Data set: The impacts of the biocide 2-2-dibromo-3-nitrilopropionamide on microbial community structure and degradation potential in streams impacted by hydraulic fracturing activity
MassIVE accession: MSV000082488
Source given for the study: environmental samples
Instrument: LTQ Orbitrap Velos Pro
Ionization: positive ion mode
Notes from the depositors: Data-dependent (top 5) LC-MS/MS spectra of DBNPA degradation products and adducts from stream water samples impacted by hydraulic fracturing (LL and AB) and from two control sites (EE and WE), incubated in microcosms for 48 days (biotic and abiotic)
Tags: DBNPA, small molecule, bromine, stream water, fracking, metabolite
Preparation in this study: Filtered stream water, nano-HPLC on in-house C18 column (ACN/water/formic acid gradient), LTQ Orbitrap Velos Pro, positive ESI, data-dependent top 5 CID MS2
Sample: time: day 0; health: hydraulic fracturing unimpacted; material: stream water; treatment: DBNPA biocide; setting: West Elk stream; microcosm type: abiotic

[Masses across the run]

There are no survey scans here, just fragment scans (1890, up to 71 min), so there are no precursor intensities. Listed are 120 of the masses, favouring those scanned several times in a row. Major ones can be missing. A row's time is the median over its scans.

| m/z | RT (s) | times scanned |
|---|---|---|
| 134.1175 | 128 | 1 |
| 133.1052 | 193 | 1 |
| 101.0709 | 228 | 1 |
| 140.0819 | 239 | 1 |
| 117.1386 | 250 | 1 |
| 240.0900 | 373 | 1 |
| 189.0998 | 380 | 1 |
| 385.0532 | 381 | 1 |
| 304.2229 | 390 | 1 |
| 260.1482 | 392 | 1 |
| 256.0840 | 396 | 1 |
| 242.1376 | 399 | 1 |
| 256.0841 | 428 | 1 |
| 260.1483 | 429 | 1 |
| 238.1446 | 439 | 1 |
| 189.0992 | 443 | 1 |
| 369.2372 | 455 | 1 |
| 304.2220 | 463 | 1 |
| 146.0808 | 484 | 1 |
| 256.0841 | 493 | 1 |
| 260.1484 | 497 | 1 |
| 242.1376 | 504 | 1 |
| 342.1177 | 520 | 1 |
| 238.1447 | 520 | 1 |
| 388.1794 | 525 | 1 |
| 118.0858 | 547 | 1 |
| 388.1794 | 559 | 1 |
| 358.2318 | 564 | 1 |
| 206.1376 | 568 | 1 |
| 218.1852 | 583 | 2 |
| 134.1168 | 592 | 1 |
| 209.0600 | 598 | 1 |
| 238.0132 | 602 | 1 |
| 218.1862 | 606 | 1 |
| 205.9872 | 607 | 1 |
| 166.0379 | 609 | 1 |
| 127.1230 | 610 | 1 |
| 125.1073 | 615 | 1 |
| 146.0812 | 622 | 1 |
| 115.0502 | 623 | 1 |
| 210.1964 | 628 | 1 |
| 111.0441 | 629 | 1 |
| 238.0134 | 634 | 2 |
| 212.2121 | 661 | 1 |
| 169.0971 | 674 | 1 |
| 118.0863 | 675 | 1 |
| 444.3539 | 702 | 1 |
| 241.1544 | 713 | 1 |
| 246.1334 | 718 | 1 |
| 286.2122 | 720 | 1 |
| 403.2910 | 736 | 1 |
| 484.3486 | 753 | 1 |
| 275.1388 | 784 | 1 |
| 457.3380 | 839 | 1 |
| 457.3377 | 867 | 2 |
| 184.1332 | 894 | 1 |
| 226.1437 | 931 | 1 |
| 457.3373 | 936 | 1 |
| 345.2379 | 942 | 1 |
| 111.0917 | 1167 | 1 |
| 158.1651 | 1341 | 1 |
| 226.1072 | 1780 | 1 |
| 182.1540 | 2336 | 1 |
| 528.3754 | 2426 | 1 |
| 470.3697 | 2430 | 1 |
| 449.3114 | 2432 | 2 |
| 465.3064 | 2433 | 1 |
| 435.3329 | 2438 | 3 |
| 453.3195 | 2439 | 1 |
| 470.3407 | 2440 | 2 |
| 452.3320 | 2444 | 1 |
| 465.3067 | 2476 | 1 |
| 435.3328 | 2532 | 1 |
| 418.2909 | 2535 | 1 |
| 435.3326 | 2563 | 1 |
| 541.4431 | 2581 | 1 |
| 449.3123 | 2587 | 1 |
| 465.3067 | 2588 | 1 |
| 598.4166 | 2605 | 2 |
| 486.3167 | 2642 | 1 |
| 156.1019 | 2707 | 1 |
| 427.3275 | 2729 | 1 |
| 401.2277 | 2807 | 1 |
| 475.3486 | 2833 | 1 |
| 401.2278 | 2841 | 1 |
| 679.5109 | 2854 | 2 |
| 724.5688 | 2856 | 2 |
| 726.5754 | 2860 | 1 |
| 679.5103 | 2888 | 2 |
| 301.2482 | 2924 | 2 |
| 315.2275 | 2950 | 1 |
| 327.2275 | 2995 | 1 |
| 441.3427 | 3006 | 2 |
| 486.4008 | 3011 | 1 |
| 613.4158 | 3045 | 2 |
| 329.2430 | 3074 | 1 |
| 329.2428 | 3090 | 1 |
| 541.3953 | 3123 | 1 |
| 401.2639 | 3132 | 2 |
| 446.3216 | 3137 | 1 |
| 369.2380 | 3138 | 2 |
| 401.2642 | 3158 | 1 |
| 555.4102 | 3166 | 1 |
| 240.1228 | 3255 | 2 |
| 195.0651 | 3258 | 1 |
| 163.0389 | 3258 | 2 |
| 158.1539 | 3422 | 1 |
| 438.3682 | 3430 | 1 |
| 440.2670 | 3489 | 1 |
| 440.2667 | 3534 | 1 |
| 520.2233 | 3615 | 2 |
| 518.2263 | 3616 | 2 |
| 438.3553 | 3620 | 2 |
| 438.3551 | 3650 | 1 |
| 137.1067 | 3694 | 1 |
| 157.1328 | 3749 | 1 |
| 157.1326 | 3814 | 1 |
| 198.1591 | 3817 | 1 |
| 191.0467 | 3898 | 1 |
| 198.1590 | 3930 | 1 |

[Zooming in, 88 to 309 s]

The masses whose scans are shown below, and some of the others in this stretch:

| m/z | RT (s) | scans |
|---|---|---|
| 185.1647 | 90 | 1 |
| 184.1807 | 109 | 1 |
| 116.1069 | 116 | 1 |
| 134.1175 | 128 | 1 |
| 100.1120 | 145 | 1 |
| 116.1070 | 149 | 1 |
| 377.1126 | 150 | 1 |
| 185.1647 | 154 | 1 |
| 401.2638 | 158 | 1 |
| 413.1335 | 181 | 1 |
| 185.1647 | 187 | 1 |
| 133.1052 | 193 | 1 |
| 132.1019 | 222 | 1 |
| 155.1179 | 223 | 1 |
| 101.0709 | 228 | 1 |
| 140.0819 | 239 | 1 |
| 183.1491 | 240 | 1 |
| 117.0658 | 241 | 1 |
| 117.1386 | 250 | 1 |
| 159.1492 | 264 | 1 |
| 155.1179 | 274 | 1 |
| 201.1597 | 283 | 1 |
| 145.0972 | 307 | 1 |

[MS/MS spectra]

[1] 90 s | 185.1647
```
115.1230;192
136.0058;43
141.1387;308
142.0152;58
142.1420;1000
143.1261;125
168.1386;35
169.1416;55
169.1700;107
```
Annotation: The ion is C10H21N2O+. Much of the strong signal is not assigned to this ion.

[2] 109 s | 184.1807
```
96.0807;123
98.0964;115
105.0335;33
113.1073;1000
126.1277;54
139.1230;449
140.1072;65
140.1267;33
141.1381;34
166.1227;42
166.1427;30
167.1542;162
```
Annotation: The ion is C10H22N3+. Confidence 1.00.
Annotated peaks: 96.0807: C6H10N+ (loss of C4H12N2); 98.0964: C6H12N+ (loss of C4H10N2); 113.1073: C6H13N2+ (loss of C4H9N); 126.1277: C8H16N+ (loss of C2H6N2); 139.1230: C8H15N2+ (loss of C2H7N); 167.1542: C10H19N2+ (loss of NH3)

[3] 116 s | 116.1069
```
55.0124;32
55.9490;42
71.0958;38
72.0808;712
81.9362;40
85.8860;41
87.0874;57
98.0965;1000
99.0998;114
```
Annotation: The ion is C6H14NO+. Confidence 1.00.
Annotated peaks: 72.0808: C4H10N+ (loss of C2H4O); 98.0965: C6H12N+ (loss of H2O)

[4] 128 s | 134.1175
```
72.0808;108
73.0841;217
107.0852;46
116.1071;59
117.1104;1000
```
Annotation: The ion is C6H16NO2+. Much of the strong signal is not assigned to this ion.

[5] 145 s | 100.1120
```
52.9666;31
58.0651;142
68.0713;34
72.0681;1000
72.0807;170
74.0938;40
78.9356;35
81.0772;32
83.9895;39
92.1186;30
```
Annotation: Best ion formula, uncertain: C6H14N+. This spectrum alone may not be enough to confirm it. Much of the strong signal is not assigned to this ion.

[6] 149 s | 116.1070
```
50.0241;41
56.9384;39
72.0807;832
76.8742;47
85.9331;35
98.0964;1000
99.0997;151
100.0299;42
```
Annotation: The ion is C6H14NO+. Confidence 1.00.
Annotated peaks: 72.0807: C4H10N+ (loss of C2H4O); 98.0964: C6H12N+ (loss of H2O)

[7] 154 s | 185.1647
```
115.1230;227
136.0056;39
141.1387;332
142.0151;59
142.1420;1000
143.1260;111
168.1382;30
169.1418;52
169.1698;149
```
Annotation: The ion is C10H21N2O+. Much of the strong signal is not assigned to this ion.

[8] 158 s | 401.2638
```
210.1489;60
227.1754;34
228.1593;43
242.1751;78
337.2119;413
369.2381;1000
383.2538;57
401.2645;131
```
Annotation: [M+H]+ of C20H36N2O6; a weak lead is COC(=O)CCCCC(=O)NCCCCCCNC(=O)CCCCC(=O)OC or something close to it. Confidence 0.52. Likely class: Fatty Acyls.
Annotated peaks: 210.1489: C12H20NO2+; 228.1593: C12H22NO3+; 242.1751: C13H24NO3+; 337.2119: C18H29N2O4+; 369.2381: C19H33N2O5+ (loss of CH4O); 383.2538: C20H35N2O5+ (loss of H2O); 401.2645: precursor
Possible structures for C20H36N2O6 [M+H]+ (probability): 26% COC(=O)CCCCC(=O)NCCCCCCNC(=O)CCCCC(=O)OC; 74% not listed

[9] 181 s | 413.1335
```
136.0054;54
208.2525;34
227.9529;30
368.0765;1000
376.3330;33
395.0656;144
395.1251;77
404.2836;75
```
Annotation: Losses from the precursor: C2H7N to 368.0765. Ranked ion formulas (unconfirmed): C21H21N2O7+ 0.62. If right, neutral C21H20N2O7, [M+H]+. Under C21H21N2O7+: assigned product ions: 395.1251 C21H19N2O6+, 368.0765 C19H14NO7+. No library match.

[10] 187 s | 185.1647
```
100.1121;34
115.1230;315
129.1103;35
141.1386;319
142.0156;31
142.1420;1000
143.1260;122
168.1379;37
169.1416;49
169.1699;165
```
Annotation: The ion is C10H21N2O+. Much of the strong signal is not assigned to this ion.

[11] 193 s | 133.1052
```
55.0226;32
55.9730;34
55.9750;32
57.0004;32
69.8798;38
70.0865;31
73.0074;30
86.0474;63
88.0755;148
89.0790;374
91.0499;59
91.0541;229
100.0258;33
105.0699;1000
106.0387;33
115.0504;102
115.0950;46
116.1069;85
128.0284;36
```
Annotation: Best ion formula, uncertain: C6H14NO2+. The selected precursor is its M+1 isotope peak.

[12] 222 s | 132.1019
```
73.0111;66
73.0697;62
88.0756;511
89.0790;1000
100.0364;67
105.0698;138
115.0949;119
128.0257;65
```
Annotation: C6H14NO2+; most likely C6H13NO2 as [M+H]+. No structure assigned. Much of the strong signal is not assigned to this ion.

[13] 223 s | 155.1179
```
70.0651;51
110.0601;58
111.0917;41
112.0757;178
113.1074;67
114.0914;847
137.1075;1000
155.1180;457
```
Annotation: The ion is C8H15N2O+. Confidence 1.00.
Annotated peaks: 70.0651: C4H8N+ (loss of C4H7NO); 110.0601: C6H8NO+ (loss of C2H7N); 111.0917: C6H11N2+ (loss of C2H4O); 112.0757: C6H10NO+ (loss of C2H5N); 113.1074: C6H13N2+ (loss of C2H2O); 114.0914: C6H12NO+ (loss of C2H3N); 137.1075: C8H13N2+ (loss of H2O); 155.1180: precursor

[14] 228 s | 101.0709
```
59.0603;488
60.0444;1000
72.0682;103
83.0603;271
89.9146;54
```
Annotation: The ion is C4H9N2O+. Confidence 0.95.
Annotated peaks: 59.0603: C2H7N2+ (loss of C2H2O); 60.0444: C2H6NO+ (loss of C2H3N); 83.0603: C4H7N2+ (loss of H2O)

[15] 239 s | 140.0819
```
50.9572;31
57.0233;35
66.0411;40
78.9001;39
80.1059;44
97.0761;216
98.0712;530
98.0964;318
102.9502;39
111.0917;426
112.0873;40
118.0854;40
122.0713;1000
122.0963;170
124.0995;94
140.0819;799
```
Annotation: C6H10N3O+; most likely C6H9N3O as [M+H]+. No structure assigned. Confidence 0.96.
Annotated peaks: 97.0761: C5H9N2+ (loss of HNCO); 98.0712: C4H8N3+ (loss of C2H2O); 112.0873: C5H10N3+ (loss of CO); 122.0713: C6H8N3+ (loss of H2O); 140.0819: precursor
Possible structures for C6H9N3O [M+H]+ (probability): 16% N-(1-methylpyrazol-3-yl)acetamide, CC(=O)Nc1ccn(C)n1; 13% 4-Amino-5-hydroxymethyl-2-methylpyrimidine, Cc1ncc(CO)c(=N)[nH]1; 3% N-(2-methylpyrazol-3-yl)acetamide, CC(=O)Nc1ccnn1C; 68% not listed

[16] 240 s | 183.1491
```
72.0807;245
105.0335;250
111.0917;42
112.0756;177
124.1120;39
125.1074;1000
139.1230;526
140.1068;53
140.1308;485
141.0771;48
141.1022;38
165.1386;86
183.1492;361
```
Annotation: C10H19N2O+; most likely C10H18N2O as [M+H]+. No structure assigned. Confidence 0.88.
Annotated peaks: 72.0807: C4H10N+; 111.0917: C6H11N2+ (loss of C4H8O); 112.0756: C6H10NO+ (loss of C4H9N); 125.1074: C7H13N2+ (loss of C3H6O); 139.1230: C8H15N2+ (loss of C2H4O); 140.1068: C8H14NO+ (loss of C2H5N); 165.1386: C10H17N2+ (loss of H2O); 183.1492: precursor

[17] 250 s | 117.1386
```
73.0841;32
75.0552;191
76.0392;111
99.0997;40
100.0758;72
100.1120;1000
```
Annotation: C6H17N2+; most likely C6H16N2 as [M+H]+. No structure assigned. Confidence 0.95.
Annotated peaks: 100.1120: C6H14N+ (loss of NH3)
Possible structures for C6H16N2 [M+H]+ (probability): 13% 1,6-Hexanediamine, NCCCCCCN; 87% not listed

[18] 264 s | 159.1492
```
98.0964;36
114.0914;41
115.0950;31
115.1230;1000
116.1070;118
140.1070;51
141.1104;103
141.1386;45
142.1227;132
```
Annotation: C8H19N2O+; most likely C8H18N2O as [M+H]+. No structure assigned. Confidence 0.97.
Annotated peaks: 114.0914: C6H12NO+ (loss of C2H7N); 115.1230: C6H15N2+ (loss of C2H4O); 116.1070: C6H14NO+ (loss of C2H5N); 141.1386: C8H17N2+ (loss of H2O); 142.1227: C8H16NO+ (loss of NH3)

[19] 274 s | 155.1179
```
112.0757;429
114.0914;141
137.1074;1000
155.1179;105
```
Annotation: The ion is C8H15N2O+. Confidence 1.00.
Annotated peaks: 112.0757: C6H10NO+ (loss of C2H5N); 114.0914: C6H12NO+ (loss of C2H3N); 137.1074: C8H13N2+ (loss of H2O); 155.1179: precursor

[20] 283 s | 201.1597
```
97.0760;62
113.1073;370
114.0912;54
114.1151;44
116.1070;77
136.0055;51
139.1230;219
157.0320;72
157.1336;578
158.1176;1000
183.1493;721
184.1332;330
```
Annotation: C10H21N2O2+; most likely C10H20N2O2 as [M+H]+. No structure assigned. Confidence 0.89.
Annotated peaks: 97.0760: C5H9N2+; 113.1073: C6H13N2+ (loss of C4H8O2); 114.0912: C6H12NO+ (loss of C4H9NO); 116.1070: C6H14NO+ (loss of C4H7NO); 139.1230: C8H15N2+ (loss of C2H6O2); 157.1336: C8H17N2O+ (loss of C2H4O); 158.1176: C8H16NO2+ (loss of C2H5N); 183.1493: C10H19N2O+ (loss of H2O); 184.1332: C10H18NO2+ (loss of NH3)

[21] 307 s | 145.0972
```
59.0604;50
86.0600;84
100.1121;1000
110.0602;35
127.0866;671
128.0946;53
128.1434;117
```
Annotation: C6H13N2O2+; most likely C6H12N2O2 as [M+H]+. No structure assigned. Much of the strong signal is not assigned to this ion.

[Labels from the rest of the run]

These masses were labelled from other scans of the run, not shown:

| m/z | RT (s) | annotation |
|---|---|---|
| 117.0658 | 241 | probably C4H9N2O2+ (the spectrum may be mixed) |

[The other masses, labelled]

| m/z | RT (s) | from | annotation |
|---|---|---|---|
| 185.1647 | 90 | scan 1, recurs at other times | probably C10H21N2O+ (the spectrum may be mixed) (perhaps background, or a peak's tail) |
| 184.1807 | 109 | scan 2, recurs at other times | C10H22N3+ (perhaps background, or a peak's tail) |
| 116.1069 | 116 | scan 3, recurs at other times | C6H14NO+ (perhaps background, or a peak's tail) |
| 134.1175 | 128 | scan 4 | probably C6H16NO2+ (the spectrum may be mixed) |
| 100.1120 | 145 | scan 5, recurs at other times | tentatively C6H14N+ (the spectrum may be mixed) (perhaps background, or a peak's tail) |
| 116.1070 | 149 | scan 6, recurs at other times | C6H14NO+ (perhaps background, or a peak's tail) |
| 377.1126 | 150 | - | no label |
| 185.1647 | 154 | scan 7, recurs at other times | probably C10H21N2O+ (the spectrum may be mixed) (perhaps background, or a peak's tail) |
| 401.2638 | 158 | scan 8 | tentatively COC(=O)CCCCC(=O)NCCCCCCNC(=O)CCCCC(=O)OC or an isomer, C20H36N2O6 [M+H]+, usually a lab contaminant |
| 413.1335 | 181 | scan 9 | no label |
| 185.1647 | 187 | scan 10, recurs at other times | probably C10H21N2O+ (the spectrum may be mixed) (perhaps background, or a peak's tail) |
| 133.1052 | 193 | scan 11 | perhaps an isotope peak of C6H14NO2+ |
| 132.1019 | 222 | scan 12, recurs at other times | probably C6H13NO2 [M+H]+ (the spectrum may be mixed) (perhaps background, or a peak's tail) |
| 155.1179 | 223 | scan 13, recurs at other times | C8H15N2O+ (perhaps background, or a peak's tail) |
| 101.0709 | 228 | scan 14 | C4H9N2O+ |
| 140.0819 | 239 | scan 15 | probably C6H9N3O [M+H]+ |
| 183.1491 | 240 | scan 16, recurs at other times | probably C10H18N2O [M+H]+ (perhaps background, or a peak's tail) |
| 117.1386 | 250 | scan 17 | probably C6H16N2 [M+H]+ |
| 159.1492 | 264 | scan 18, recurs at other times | probably C8H18N2O [M+H]+ (perhaps background, or a peak's tail) |
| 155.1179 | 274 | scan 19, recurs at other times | C8H15N2O+ (perhaps background, or a peak's tail) |
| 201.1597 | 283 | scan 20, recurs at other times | probably C10H20N2O2 [M+H]+ (perhaps background, or a peak's tail) |
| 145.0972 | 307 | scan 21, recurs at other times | probably C6H12N2O2 [M+H]+ (the spectrum may be mixed) (perhaps background, or a peak's tail) |